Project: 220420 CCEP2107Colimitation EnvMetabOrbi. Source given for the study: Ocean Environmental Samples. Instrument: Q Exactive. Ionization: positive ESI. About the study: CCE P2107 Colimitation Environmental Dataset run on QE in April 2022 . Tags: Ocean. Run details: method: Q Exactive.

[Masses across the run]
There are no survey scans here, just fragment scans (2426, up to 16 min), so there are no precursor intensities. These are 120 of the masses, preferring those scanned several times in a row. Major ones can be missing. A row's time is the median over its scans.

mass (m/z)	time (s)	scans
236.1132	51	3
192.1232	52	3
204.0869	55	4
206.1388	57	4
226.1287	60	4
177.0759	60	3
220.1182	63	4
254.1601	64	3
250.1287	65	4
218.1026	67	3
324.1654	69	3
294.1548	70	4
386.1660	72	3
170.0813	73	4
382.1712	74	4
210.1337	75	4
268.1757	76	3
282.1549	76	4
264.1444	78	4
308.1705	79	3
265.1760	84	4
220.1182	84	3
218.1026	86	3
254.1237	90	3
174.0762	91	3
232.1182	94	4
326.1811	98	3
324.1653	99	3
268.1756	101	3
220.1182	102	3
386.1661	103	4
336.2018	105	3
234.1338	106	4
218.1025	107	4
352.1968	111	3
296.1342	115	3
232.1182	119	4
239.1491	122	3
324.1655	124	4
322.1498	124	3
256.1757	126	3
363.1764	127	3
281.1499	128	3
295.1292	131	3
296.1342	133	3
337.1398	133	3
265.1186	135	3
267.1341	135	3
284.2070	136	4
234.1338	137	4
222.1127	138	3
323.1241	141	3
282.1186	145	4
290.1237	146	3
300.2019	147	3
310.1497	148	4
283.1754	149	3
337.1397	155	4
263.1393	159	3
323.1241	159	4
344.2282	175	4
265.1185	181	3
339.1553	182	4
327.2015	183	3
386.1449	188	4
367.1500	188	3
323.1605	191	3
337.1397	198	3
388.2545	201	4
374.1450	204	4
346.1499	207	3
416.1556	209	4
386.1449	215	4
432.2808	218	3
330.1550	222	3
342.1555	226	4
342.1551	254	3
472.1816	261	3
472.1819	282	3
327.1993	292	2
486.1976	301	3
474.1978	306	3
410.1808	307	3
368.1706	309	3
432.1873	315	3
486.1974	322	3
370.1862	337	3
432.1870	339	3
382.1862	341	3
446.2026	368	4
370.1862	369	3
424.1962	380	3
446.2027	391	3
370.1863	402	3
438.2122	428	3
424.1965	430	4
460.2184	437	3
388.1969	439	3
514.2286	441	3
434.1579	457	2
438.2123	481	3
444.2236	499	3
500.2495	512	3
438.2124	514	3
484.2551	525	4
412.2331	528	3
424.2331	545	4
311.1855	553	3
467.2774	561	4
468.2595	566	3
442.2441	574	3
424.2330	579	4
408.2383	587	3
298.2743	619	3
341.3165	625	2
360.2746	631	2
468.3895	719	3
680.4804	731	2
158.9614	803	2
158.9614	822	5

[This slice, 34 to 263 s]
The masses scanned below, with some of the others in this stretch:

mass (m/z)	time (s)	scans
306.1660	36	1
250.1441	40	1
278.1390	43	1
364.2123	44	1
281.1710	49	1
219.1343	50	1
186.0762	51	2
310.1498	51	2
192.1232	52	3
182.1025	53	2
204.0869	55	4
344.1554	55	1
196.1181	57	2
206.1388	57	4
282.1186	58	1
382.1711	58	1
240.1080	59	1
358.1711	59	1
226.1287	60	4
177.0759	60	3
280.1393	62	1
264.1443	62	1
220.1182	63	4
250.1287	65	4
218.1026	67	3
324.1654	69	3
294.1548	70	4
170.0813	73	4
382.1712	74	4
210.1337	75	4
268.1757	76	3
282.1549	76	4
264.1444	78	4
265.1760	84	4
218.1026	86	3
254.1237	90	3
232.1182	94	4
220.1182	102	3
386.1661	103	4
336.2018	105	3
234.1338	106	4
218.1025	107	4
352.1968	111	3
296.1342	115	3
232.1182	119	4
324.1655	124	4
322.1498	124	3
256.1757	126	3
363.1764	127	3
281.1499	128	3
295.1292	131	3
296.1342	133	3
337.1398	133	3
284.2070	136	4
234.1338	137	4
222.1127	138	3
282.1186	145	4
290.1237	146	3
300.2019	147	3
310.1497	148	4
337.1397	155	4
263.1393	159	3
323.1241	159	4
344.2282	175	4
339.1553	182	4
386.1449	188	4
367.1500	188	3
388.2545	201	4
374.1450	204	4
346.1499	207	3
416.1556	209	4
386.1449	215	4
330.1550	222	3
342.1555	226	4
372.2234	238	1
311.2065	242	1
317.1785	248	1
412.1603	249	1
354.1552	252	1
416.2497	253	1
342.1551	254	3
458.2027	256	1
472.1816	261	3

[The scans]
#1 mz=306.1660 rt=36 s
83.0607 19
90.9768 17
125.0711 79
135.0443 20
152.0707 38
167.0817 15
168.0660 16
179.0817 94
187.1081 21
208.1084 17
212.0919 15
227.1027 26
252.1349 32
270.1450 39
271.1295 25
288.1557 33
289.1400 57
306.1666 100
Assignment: Likely formula C12H23N3O6 ([M+H]+, ion C12H24N3O6+).
Assigned peaks:
  306.1666 C12H24N3O6+ (precursor)
  289.1400 C12H21N2O6+
  288.1557 C12H22N3O5+
  271.1295 C12H19N2O5+
  270.1450 C12H20N3O4+
  252.1349 C12H18N3O3+
  227.1027 C10H15N2O4+
  212.0919 C10H14NO4+
  208.1084 C10H14N3O2+
  187.1081 C8H15N2O3+
  179.0817 C9H11N2O2+
  168.0660 C8H10NO3+
  167.0817 C8H11N2O2+
  152.0707 C8H10NO2+
  135.0443 C8H7O2+
  125.0711 C6H9N2O+
  83.0607 C4H7N2+

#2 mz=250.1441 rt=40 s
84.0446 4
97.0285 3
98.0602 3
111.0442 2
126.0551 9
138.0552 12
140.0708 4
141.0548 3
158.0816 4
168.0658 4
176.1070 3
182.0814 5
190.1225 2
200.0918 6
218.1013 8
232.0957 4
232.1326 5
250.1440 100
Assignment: Composition C14H20NO3+; not identified further.
Assigned peaks:
  250.1440 C14H20NO3+ (precursor)
  232.1326 C14H18NO2+
  190.1225 C12H16NO+
  182.0814 C9H12NO3+
  176.1070 C11H14NO+
  168.0658 C8H10NO3+
  158.0816 C7H12NO3+
  141.0548 C7H9O3+
  140.0708 C7H10NO2+
  138.0552 C7H8NO2+
  126.0551 C6H8NO2+
  111.0442 C6H7O2+
  98.0602 C5H8NO+
  97.0285 C5H5O2+
  84.0446 C4H6NO+

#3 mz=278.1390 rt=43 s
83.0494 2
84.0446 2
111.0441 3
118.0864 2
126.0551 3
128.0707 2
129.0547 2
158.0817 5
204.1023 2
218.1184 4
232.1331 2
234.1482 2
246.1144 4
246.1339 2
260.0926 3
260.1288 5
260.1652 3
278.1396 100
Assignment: Composition C15H20NO4+; not identified further.
Assigned peaks:
  278.1396 C15H20NO4+ (precursor)
  260.1288 C15H18NO3+
  234.1482 C14H20NO2+
  232.1331 C14H18NO2+
  218.1184 C13H16NO2+
  204.1023 C12H14NO2+
  158.0817 C7H12NO3+
  129.0547 C6H9O3+
  128.0707 C6H10NO2+
  126.0551 C6H8NO2+
  118.0864 C5H12NO2+
  111.0441 C6H7O2+
  84.0446 C4H6NO+
  83.0494 C5H7O+

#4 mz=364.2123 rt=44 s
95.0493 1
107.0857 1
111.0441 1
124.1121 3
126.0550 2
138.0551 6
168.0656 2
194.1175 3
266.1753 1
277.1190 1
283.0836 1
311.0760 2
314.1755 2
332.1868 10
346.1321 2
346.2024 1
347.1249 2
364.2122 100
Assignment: Likely formula C20H29NO5 ([M+H]+, ion C20H30NO5+).
Assigned peaks:
  364.2122 C20H30NO5+ (precursor)
  346.2024 C20H28NO4+
  332.1868 C19H26NO4+
  314.1755 C19H24NO3+
  266.1753 C15H24NO3+
  194.1175 C11H16NO2+
  168.0656 C8H10NO3+
  138.0551 C7H8NO2+
  126.0550 C6H8NO2+
  124.1121 C8H14N+
  111.0441 C6H7O2+
  107.0857 C8H11+
  95.0493 C6H7O+

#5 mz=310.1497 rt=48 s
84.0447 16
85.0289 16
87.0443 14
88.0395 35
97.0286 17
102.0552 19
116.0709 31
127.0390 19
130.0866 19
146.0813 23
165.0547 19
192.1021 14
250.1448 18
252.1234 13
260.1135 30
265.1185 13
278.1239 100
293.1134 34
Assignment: Likely formula C12H23NO8 ([M+H]+, ion C12H24NO8+).
Assigned peaks:
  278.1239 C11H20NO7+
  260.1135 C11H18NO6+
  192.1021 C11H14NO2+
  165.0547 C9H9O3+
  146.0813 C6H12NO3+
  130.0866 C6H12NO2+
  127.0390 C6H7O3+
  116.0709 C5H10NO2+
  102.0552 C4H8NO2+
  97.0286 C5H5O2+
  88.0395 C3H6NO2+
  87.0443 C4H7O2+
  85.0289 C4H5O2+
  84.0447 C4H6NO+

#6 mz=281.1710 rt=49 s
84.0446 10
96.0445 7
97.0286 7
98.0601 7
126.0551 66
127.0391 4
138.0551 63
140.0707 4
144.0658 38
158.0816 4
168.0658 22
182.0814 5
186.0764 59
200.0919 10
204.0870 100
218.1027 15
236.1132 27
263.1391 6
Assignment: Likely formula C11H21NO6 ([M+NH4]+, ion C11H25N2O6+).
Assigned peaks:
  236.1132 C9H18NO6+
  218.1027 C9H16NO5+
  204.0870 C8H14NO5+
  200.0919 C9H14NO4+
  186.0764 C8H12NO4+
  182.0814 C9H12NO3+
  168.0658 C8H10NO3+
  144.0658 C6H10NO3+
  140.0707 C7H10NO2+
  138.0551 C7H8NO2+
  127.0391 C6H7O3+
  126.0551 C6H8NO2+
  98.0601 C5H8NO+
  97.0286 C5H5O2+
  96.0445 C5H6NO+
  84.0446 C4H6NO+
Structure candidates for C11H21NO6 [M+NH4]+, most likely first:
  CC(=O)NC1C(OC(C)C)OC(CO)C(O)C1O: 41%
  CCCOC1OC(CO)C(O)C(O)C1NC(C)=O: 26%
  none of these: 33%

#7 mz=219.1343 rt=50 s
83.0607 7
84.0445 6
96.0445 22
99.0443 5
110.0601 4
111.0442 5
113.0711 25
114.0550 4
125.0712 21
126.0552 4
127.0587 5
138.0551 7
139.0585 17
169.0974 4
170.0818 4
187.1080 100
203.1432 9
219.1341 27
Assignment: Composition C9H19N2O4+; not identified further.
Assigned peaks:
  219.1341 C9H19N2O4+ (precursor)
  187.1080 C8H15N2O3+
  170.0818 C8H12NO3+
  169.0974 C8H13N2O2+
  138.0551 C7H8NO2+
  126.0552 C6H8NO2+
  125.0712 C6H9N2O+
  114.0550 C5H8NO2+
  113.0711 C5H9N2O+
  111.0442 C6H7O2+
  110.0601 C6H8NO+
  99.0443 C5H7O2+
  96.0445 C5H6NO+
  84.0445 C4H6NO+
  83.0607 C4H7N2+

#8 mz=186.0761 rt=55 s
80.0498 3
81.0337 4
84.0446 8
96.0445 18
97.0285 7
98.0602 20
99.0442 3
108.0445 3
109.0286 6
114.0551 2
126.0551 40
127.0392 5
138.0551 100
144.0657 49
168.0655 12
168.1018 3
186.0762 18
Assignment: Composition C8H12NO4+; not identified further. Possibly formed in the source.
Assigned peaks:
  186.0762 C8H12NO4+ (precursor)
  168.0655 C8H10NO3+
  144.0657 C6H10NO3+
  138.0551 C7H8NO2+
  127.0392 C6H7O3+
  126.0551 C6H8NO2+
  109.0286 C6H5O2+
  98.0602 C5H8NO+
  97.0285 C5H5O2+
  96.0445 C5H6NO+
  84.0446 C4H6NO+

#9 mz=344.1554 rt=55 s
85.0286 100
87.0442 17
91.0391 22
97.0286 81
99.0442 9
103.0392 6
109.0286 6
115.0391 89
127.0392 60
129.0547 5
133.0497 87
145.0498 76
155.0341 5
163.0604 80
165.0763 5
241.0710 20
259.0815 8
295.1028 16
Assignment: Likely formula C12H22O10 ([M+NH4]+, ion C12H26NO10+).
Assigned peaks:
  295.1028 C11H19O9+
  259.0815 C11H15O7+
  241.0710 C11H13O6+
  165.0763 C6H13O5+
  163.0604 C6H11O5+
  155.0341 C7H7O4+
  145.0498 C6H9O4+
  133.0497 C5H9O4+
  129.0547 C6H9O3+
  127.0392 C6H7O3+
  115.0391 C5H7O3+
  109.0286 C6H5O2+
  103.0392 C4H7O3+
  99.0442 C5H7O2+
  97.0286 C5H5O2+
  91.0391 C3H7O3+
  87.0442 C4H7O2+
  85.0286 C4H5O2+

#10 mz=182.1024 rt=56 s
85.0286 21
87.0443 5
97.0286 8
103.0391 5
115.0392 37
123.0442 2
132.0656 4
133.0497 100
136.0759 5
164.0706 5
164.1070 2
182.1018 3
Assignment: Likely formula C6H12O5 ([M+NH4]+, ion C6H16NO5+). Likely class: Organooxygen compounds.
Assigned peaks:
  182.1018 C6H16NO5+ (precursor)
  133.0497 C5H9O4+
  115.0392 C5H7O3+
  103.0391 C4H7O3+
  97.0286 C5H5O2+
  87.0443 C4H7O2+
  85.0286 C4H5O2+
Structure candidates for C6H12O5 [M+NH4]+, most likely first:
  Methyl alpha-arabinofuranoside, COC1OC(CO)C(O)C1O: 23%
  COC1OCC(O)C(O)C1O: 21%
  2-(hydroxymethyl)-2-methoxyoxolane-3,4-diol, COC1(CO)OCC(O)C1O: 3%
  4-(hydroxymethyl)-2-methoxyoxolane-3,4-diol, COC1OCC(O)(CO)C1O (in silico): 3%
  none of these: 50%

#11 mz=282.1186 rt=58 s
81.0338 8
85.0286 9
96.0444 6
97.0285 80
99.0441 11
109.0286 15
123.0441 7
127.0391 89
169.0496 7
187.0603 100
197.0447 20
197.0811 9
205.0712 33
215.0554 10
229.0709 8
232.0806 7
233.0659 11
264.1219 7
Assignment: Likely formula C10H16O8 ([M+NH4]+, ion C10H20NO8+).
Assigned peaks:
  233.0659 C9H13O7+
  229.0709 C10H13O6+
  215.0554 C9H11O6+
  205.0712 C8H13O6+
  197.0447 C9H9O5+
  187.0603 C8H11O5+
  169.0496 C8H9O4+
  127.0391 C6H7O3+
  123.0441 C7H7O2+
  109.0286 C6H5O2+
  99.0441 C5H7O2+
  97.0285 C5H5O2+
  85.0286 C4H5O2+
  81.0338 C5H5O+

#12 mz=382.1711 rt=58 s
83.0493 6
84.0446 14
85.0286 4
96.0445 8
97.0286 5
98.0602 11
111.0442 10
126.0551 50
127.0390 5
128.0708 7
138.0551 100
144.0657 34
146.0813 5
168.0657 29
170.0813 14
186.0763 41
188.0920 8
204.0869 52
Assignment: Likely formula C15H27NO10 ([M+H]+, ion C15H28NO10+). Likely class: Organooxygen compounds.
Assigned peaks:
  204.0869 C8H14NO5+
  188.0920 C8H14NO4+
  186.0763 C8H12NO4+
  170.0813 C8H12NO3+
  168.0657 C8H10NO3+
  146.0813 C6H12NO3+
  144.0657 C6H10NO3+
  138.0551 C7H8NO2+
  128.0708 C6H10NO2+
  127.0390 C6H7O3+
  126.0551 C6H8NO2+
  111.0442 C6H7O2+
  98.0602 C5H8NO+
  97.0286 C5H5O2+
  96.0445 C5H6NO+
  85.0286 C4H5O2+
  84.0446 C4H6NO+
  83.0493 C5H7O+

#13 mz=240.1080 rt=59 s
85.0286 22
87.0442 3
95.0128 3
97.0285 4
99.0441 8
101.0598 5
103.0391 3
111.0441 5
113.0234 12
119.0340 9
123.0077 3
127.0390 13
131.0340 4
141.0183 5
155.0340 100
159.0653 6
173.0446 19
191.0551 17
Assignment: Likely formula C8H14O7 ([M+NH4]+, ion C8H18NO7+).
Assigned peaks:
  191.0551 C7H11O6+
  173.0446 C7H9O5+
  159.0653 C7H11O4+
  155.0340 C7H7O4+
  141.0183 C6H5O4+
  127.0390 C6H7O3+
  119.0340 C4H7O4+
  113.0234 C5H5O3+
  111.0441 C6H7O2+
  101.0598 C5H9O2+
  99.0441 C5H7O2+
  97.0285 C5H5O2+
  85.0286 C4H5O2+

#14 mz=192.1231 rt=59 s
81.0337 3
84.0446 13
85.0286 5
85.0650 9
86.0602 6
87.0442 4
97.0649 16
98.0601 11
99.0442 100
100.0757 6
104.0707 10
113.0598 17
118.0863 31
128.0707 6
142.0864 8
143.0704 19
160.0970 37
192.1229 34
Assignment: Composition C8H18NO4+; not identified further.
Assigned peaks:
  192.1229 C8H18NO4+ (precursor)
  160.0970 C7H14NO3+
  143.0704 C7H11O3+
  142.0864 C7H12NO2+
  128.0707 C6H10NO2+
  118.0863 C5H12NO2+
  113.0598 C6H9O2+
  104.0707 C4H10NO2+
  100.0757 C5H10NO+
  99.0442 C5H7O2+
  98.0601 C5H8NO+
  97.0649 C6H9O+
  86.0602 C4H8NO+
  85.0650 C5H9O+
  85.0286 C4H5O2+
  84.0446 C4H6NO+

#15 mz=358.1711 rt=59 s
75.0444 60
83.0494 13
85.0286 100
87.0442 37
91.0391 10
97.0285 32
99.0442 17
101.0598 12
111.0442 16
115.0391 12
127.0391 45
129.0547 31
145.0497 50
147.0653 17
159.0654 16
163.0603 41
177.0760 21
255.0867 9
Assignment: Likely formula C13H24O10 ([M+NH4]+, ion C13H28NO10+).
Assigned peaks:
  255.0867 C12H15O6+
  177.0760 C7H13O5+
  163.0603 C6H11O5+
  159.0654 C7H11O4+
  147.0653 C6H11O4+
  145.0497 C6H9O4+
  129.0547 C6H9O3+
  127.0391 C6H7O3+
  115.0391 C5H7O3+
  111.0442 C6H7O2+
  101.0598 C5H9O2+
  99.0442 C5H7O2+
  97.0285 C5H5O2+
  91.0391 C3H7O3+
  87.0442 C4H7O2+
  85.0286 C4H5O2+
  83.0494 C5H7O+
  75.0444 C3H7O2+

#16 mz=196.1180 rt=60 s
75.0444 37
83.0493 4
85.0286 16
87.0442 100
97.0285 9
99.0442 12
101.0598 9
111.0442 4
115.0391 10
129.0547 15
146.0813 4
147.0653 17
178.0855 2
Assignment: Composition C7H18NO5+; not identified further.
Assigned peaks:
  147.0653 C6H11O4+
  129.0547 C6H9O3+
  115.0391 C5H7O3+
  101.0598 C5H9O2+
  99.0442 C5H7O2+
  97.0285 C5H5O2+
  87.0442 C4H7O2+
  85.0286 C4H5O2+
  75.0444 C3H7O2+

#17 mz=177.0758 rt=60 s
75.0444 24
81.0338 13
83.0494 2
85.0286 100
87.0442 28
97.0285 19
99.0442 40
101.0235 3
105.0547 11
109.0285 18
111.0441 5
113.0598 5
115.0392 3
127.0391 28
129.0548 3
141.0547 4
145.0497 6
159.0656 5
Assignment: Composition C7H13O5+; not identified further. Possibly formed in the source.
Assigned peaks:
  159.0656 C7H11O4+
  145.0497 C6H9O4+
  127.0391 C6H7O3+
  113.0598 C6H9O2+
  111.0441 C6H7O2+
  109.0285 C6H5O2+
  105.0547 C4H9O3+
  99.0442 C5H7O2+
  97.0285 C5H5O2+
  87.0442 C4H7O2+
  85.0286 C4H5O2+
  81.0338 C5H5O+
  75.0444 C3H7O2+

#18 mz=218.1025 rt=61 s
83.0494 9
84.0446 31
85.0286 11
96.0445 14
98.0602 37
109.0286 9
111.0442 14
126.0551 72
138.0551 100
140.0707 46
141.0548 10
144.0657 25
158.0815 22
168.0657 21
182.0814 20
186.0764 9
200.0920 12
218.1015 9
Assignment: Composition C9H16NO5+; not identified further.
Assigned peaks:
  218.1015 C9H16NO5+ (precursor)
  200.0920 C9H14NO4+
  186.0764 C8H12NO4+
  182.0814 C9H12NO3+
  168.0657 C8H10NO3+
  158.0815 C7H12NO3+
  144.0657 C6H10NO3+
  141.0548 C7H9O3+
  140.0707 C7H10NO2+
  138.0551 C7H8NO2+
  126.0551 C6H8NO2+
  111.0442 C6H7O2+
  109.0286 C6H5O2+
  98.0602 C5H8NO+
  96.0445 C5H6NO+
  85.0286 C4H5O2+
  84.0446 C4H6NO+
  83.0494 C5H7O+

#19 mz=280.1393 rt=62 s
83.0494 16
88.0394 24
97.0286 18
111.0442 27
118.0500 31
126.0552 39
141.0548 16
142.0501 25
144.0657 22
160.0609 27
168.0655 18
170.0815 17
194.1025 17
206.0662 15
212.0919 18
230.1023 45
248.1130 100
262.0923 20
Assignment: Likely formula C11H21NO7 ([M+H]+, ion C11H22NO7+).
Assigned peaks:
  248.1130 C10H18NO6+
  230.1023 C10H16NO5+
  212.0919 C10H14NO4+
  206.0662 C7H12NO6+
  194.1025 C7H16NO5+
  170.0815 C8H12NO3+
  168.0655 C8H10NO3+
  160.0609 C6H10NO4+
  144.0657 C6H10NO3+
  142.0501 C6H8NO3+
  141.0548 C7H9O3+
  126.0552 C6H8NO2+
  118.0500 C4H8NO3+
  111.0442 C6H7O2+
  97.0286 C5H5O2+
  88.0394 C3H6NO2+
  83.0494 C5H7O+

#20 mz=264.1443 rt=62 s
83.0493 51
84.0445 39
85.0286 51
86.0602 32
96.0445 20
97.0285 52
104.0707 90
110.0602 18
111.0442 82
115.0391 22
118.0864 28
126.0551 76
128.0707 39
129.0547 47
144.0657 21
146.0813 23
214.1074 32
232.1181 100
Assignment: Composition C11H22NO6+; not identified further.
Assigned peaks:
  232.1181 C10H18NO5+
  214.1074 C10H16NO4+
  146.0813 C6H12NO3+
  144.0657 C6H10NO3+
  129.0547 C6H9O3+
  128.0707 C6H10NO2+
  126.0551 C6H8NO2+
  118.0864 C5H12NO2+
  115.0391 C5H7O3+
  111.0442 C6H7O2+
  110.0602 C6H8NO+
  104.0707 C4H10NO2+
  97.0285 C5H5O2+
  96.0445 C5H6NO+
  86.0602 C4H8NO+
  85.0286 C4H5O2+
  84.0445 C4H6NO+
  83.0493 C5H7O+

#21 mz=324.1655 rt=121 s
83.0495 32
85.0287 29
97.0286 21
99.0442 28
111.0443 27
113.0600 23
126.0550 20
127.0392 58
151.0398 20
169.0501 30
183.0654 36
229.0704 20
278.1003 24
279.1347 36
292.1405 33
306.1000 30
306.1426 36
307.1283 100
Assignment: Ion formula probably C13H26NO8+. This ion alone may not settle the call.
Assigned peaks:
  229.0704 C10H13O6+
  169.0501 C8H9O4+
  151.0398 C8H7O3+
  127.0392 C6H7O3+
  126.0550 C6H8NO2+
  113.0600 C6H9O2+
  111.0443 C6H7O2+
  99.0442 C5H7O2+
  97.0286 C5H5O2+
  85.0287 C4H5O2+
  83.0495 C5H7O+

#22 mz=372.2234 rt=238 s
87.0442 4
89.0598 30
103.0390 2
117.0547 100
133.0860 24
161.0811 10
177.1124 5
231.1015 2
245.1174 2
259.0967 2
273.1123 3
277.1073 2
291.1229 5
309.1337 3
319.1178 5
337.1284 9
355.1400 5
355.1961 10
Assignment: [M+NH4]+ of C15H30O9; a weak lead is COC(=O)COCCOCCOCCOCCOCCOCCO or something close to it.
Assigned peaks:
  355.1961 C15H31O9+
  177.1124 C8H17O4+
  161.0811 C7H13O4+
  133.0860 C6H13O3+
  117.0547 C5H9O3+
  89.0598 C4H9O2+
Structure candidates for C15H30O9 [M+NH4]+, most likely first:
  COC(=O)COCCOCCOCCOCCOCCOCCO: 17%
  O=C(O)CCOCCOCCOCCOCCOCCOCCO: 4%
  none of these: 79%

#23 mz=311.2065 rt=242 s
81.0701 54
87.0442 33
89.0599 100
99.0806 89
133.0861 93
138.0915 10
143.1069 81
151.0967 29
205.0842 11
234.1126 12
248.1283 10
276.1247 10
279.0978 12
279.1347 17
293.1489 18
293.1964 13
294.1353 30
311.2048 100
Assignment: Precursor loses H2O to 293.1964. Ranked ion formulas (unconfirmed): C14H31O7+ 0.88. If right, neutral C14H30O7, [M+H]+. If C14H31O7+: assigned ions: 293.1964 C14H29O6+, 151.0967 C6H15O4+, 143.1069 C8H15O2+, 133.0861 C6H13O3+, 99.0806 C6H11O+, 89.0599 C4H9O2+, 87.0442 C4H7O2+, 81.0701 C6H9+.

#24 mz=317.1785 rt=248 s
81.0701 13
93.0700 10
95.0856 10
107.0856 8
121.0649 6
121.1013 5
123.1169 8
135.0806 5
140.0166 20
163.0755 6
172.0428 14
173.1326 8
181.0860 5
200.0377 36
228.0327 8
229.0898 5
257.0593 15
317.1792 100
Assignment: Ion formula probably C16H29O4S+. This ion alone may not settle the call.

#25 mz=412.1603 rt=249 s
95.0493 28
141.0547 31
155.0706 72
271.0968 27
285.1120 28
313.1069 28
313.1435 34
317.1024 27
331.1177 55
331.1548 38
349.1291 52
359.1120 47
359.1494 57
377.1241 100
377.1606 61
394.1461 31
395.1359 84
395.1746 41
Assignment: Likely formula C19H22O9 ([M+NH4]+, ion C19H26NO9+).
Assigned peaks:
  377.1241 C19H21O8+
  359.1120 C19H19O7+
  349.1291 C18H21O7+
  331.1177 C18H19O6+
  317.1024 C17H17O6+
  313.1069 C18H17O5+
  285.1120 C17H17O4+
  271.0968 C16H15O4+
  155.0706 C8H11O3+
  141.0547 C7H9O3+
  95.0493 C6H7O+

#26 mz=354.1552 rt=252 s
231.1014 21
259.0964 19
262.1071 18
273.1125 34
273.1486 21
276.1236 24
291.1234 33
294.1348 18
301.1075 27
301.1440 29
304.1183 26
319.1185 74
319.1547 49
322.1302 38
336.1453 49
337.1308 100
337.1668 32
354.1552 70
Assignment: Composition C17H24NO7+; not identified further.
Assigned peaks:
  354.1552 C17H24NO7+ (precursor)
  336.1453 C17H22NO6+
  319.1185 C17H19O6+
  304.1183 C16H18NO5+
  301.1075 C17H17O5+
  294.1348 C15H20NO5+
  291.1234 C16H19O5+
  276.1236 C15H18NO4+
  273.1125 C16H17O4+
  262.1071 C14H16NO4+
  259.0964 C15H15O4+
  231.1014 C14H15O3+

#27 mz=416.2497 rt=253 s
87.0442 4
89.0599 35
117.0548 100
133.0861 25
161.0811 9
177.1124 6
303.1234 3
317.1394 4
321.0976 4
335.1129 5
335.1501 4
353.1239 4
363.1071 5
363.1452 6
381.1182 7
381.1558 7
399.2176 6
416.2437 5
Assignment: [M+NH4]+ of C17H34O10; a weak lead is COC(=O)COCCOCCOCCOCCOCCOCCOCCO or something close to it. Likely class: Carboxylic acids and derivatives.
Assigned peaks:
  177.1124 C8H17O4+
  161.0811 C7H13O4+
  133.0861 C6H13O3+
  117.0548 C5H9O3+
  89.0599 C4H9O2+
  87.0442 C4H7O2+
Structure candidates for C17H34O10 [M+NH4]+, most likely first:
  COC(=O)COCCOCCOCCOCCOCCOCCOCCO: 38%
  none of these: 62%

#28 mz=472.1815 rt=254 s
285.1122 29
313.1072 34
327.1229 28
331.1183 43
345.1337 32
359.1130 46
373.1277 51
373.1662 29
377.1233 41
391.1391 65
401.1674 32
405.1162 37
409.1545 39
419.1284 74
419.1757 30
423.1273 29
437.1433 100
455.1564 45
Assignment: Composition C21H30NO11+; not identified further.
Assigned peaks:
  455.1564 C21H27O11+
  401.1674 C18H27NO9+•
  391.1391 C20H23O8+
  377.1233 C19H21O8+
  373.1277 C20H21O7+
  359.1130 C19H19O7+
  345.1337 C19H21O6+
  331.1183 C18H19O6+
  327.1229 C19H19O5+
  313.1072 C18H17O5+

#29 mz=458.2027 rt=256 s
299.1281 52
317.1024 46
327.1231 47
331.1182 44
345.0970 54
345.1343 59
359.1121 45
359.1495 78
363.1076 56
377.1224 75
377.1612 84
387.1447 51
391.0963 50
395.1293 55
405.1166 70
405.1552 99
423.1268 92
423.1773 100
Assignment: Composition C21H32NO10+; not identified further.
Assigned peaks:
  405.1552 C21H25O8+
  387.1447 C21H23O7+
  377.1224 C19H21O8+
  363.1076 C18H19O8+
  359.1495 C20H23O6+
  359.1121 C19H19O7+
  345.1343 C19H21O6+
  345.0970 C18H17O7+
  331.1182 C18H19O6+
  327.1231 C19H19O5+
  299.1281 C18H19O4+

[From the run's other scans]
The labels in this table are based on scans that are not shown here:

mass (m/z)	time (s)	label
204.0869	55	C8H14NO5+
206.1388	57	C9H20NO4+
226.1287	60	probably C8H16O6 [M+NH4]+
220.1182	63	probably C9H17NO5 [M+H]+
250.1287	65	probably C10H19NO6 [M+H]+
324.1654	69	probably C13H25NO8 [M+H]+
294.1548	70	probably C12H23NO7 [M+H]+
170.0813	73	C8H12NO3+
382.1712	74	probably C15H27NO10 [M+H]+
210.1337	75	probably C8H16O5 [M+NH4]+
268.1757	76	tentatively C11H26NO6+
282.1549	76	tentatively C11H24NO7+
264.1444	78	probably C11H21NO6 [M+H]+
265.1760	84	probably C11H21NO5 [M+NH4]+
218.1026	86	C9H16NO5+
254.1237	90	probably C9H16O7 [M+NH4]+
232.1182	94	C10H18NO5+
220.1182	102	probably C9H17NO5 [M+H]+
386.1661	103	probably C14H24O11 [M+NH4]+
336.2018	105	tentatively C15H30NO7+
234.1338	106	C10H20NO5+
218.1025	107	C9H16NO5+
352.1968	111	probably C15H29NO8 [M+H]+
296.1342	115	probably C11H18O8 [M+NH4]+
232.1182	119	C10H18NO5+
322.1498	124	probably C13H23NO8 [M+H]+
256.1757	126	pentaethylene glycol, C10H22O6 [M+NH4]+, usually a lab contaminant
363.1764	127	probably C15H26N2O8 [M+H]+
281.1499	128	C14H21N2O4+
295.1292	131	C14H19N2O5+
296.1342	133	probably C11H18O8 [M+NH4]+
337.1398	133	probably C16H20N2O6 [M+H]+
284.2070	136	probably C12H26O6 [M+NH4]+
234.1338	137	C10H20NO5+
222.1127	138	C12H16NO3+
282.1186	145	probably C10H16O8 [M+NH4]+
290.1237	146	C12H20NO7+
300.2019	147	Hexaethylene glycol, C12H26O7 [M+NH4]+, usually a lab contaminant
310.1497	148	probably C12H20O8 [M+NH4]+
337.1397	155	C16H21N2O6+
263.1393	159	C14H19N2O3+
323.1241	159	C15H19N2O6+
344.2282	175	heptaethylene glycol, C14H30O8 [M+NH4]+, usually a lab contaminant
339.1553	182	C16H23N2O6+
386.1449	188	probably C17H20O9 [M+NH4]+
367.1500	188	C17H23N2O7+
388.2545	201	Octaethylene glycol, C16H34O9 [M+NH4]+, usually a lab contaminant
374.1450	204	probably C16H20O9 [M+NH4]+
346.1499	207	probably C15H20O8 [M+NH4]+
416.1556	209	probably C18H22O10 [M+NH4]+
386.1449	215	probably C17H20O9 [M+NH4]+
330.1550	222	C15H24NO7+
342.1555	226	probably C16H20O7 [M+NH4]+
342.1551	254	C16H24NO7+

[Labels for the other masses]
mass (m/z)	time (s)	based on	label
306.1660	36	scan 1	probably C12H23N3O6 [M+H]+
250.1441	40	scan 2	C14H20NO3+
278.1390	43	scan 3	C15H20NO4+
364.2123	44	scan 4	probably C20H29NO5 [M+H]+
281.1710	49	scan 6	probably C11H21NO6 [M+NH4]+
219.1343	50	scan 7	C9H19N2O4+
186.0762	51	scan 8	C8H12NO4+
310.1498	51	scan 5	probably C12H23NO8 [M+H]+
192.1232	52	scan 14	C8H18NO4+
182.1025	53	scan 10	probably C6H12O5 [M+NH4]+
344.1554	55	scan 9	probably C12H22O10 [M+NH4]+
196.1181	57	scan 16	C7H18NO5+
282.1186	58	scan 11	probably C10H16O8 [M+NH4]+
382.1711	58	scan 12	probably C15H27NO10 [M+H]+
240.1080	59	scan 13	probably C8H14O7 [M+NH4]+
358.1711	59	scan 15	probably C13H24O10 [M+NH4]+
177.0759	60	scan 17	C7H13O5+
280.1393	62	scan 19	probably C11H21NO7 [M+H]+
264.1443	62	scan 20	C11H22NO6+
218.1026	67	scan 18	C9H16NO5+
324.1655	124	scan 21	tentatively C13H26NO8+
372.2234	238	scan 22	tentatively COC(=O)COCCOCCOCCOCCOCCOCCO or an isomer, C15H30O9 [M+NH4]+, usually a lab contaminant
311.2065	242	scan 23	no label
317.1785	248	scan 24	tentatively C16H29O4S+
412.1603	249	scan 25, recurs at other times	probably C19H22O9 [M+NH4]+ (perhaps background, or a peak's tail)
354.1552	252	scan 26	C17H24NO7+
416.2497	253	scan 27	tentatively COC(=O)COCCOCCOCCOCCOCCOCCOCCO or an isomer, C17H34O10 [M+NH4]+, usually a lab contaminant
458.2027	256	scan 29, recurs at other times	C21H32NO10+ (perhaps background, or a peak's tail)
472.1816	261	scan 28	C21H30NO11+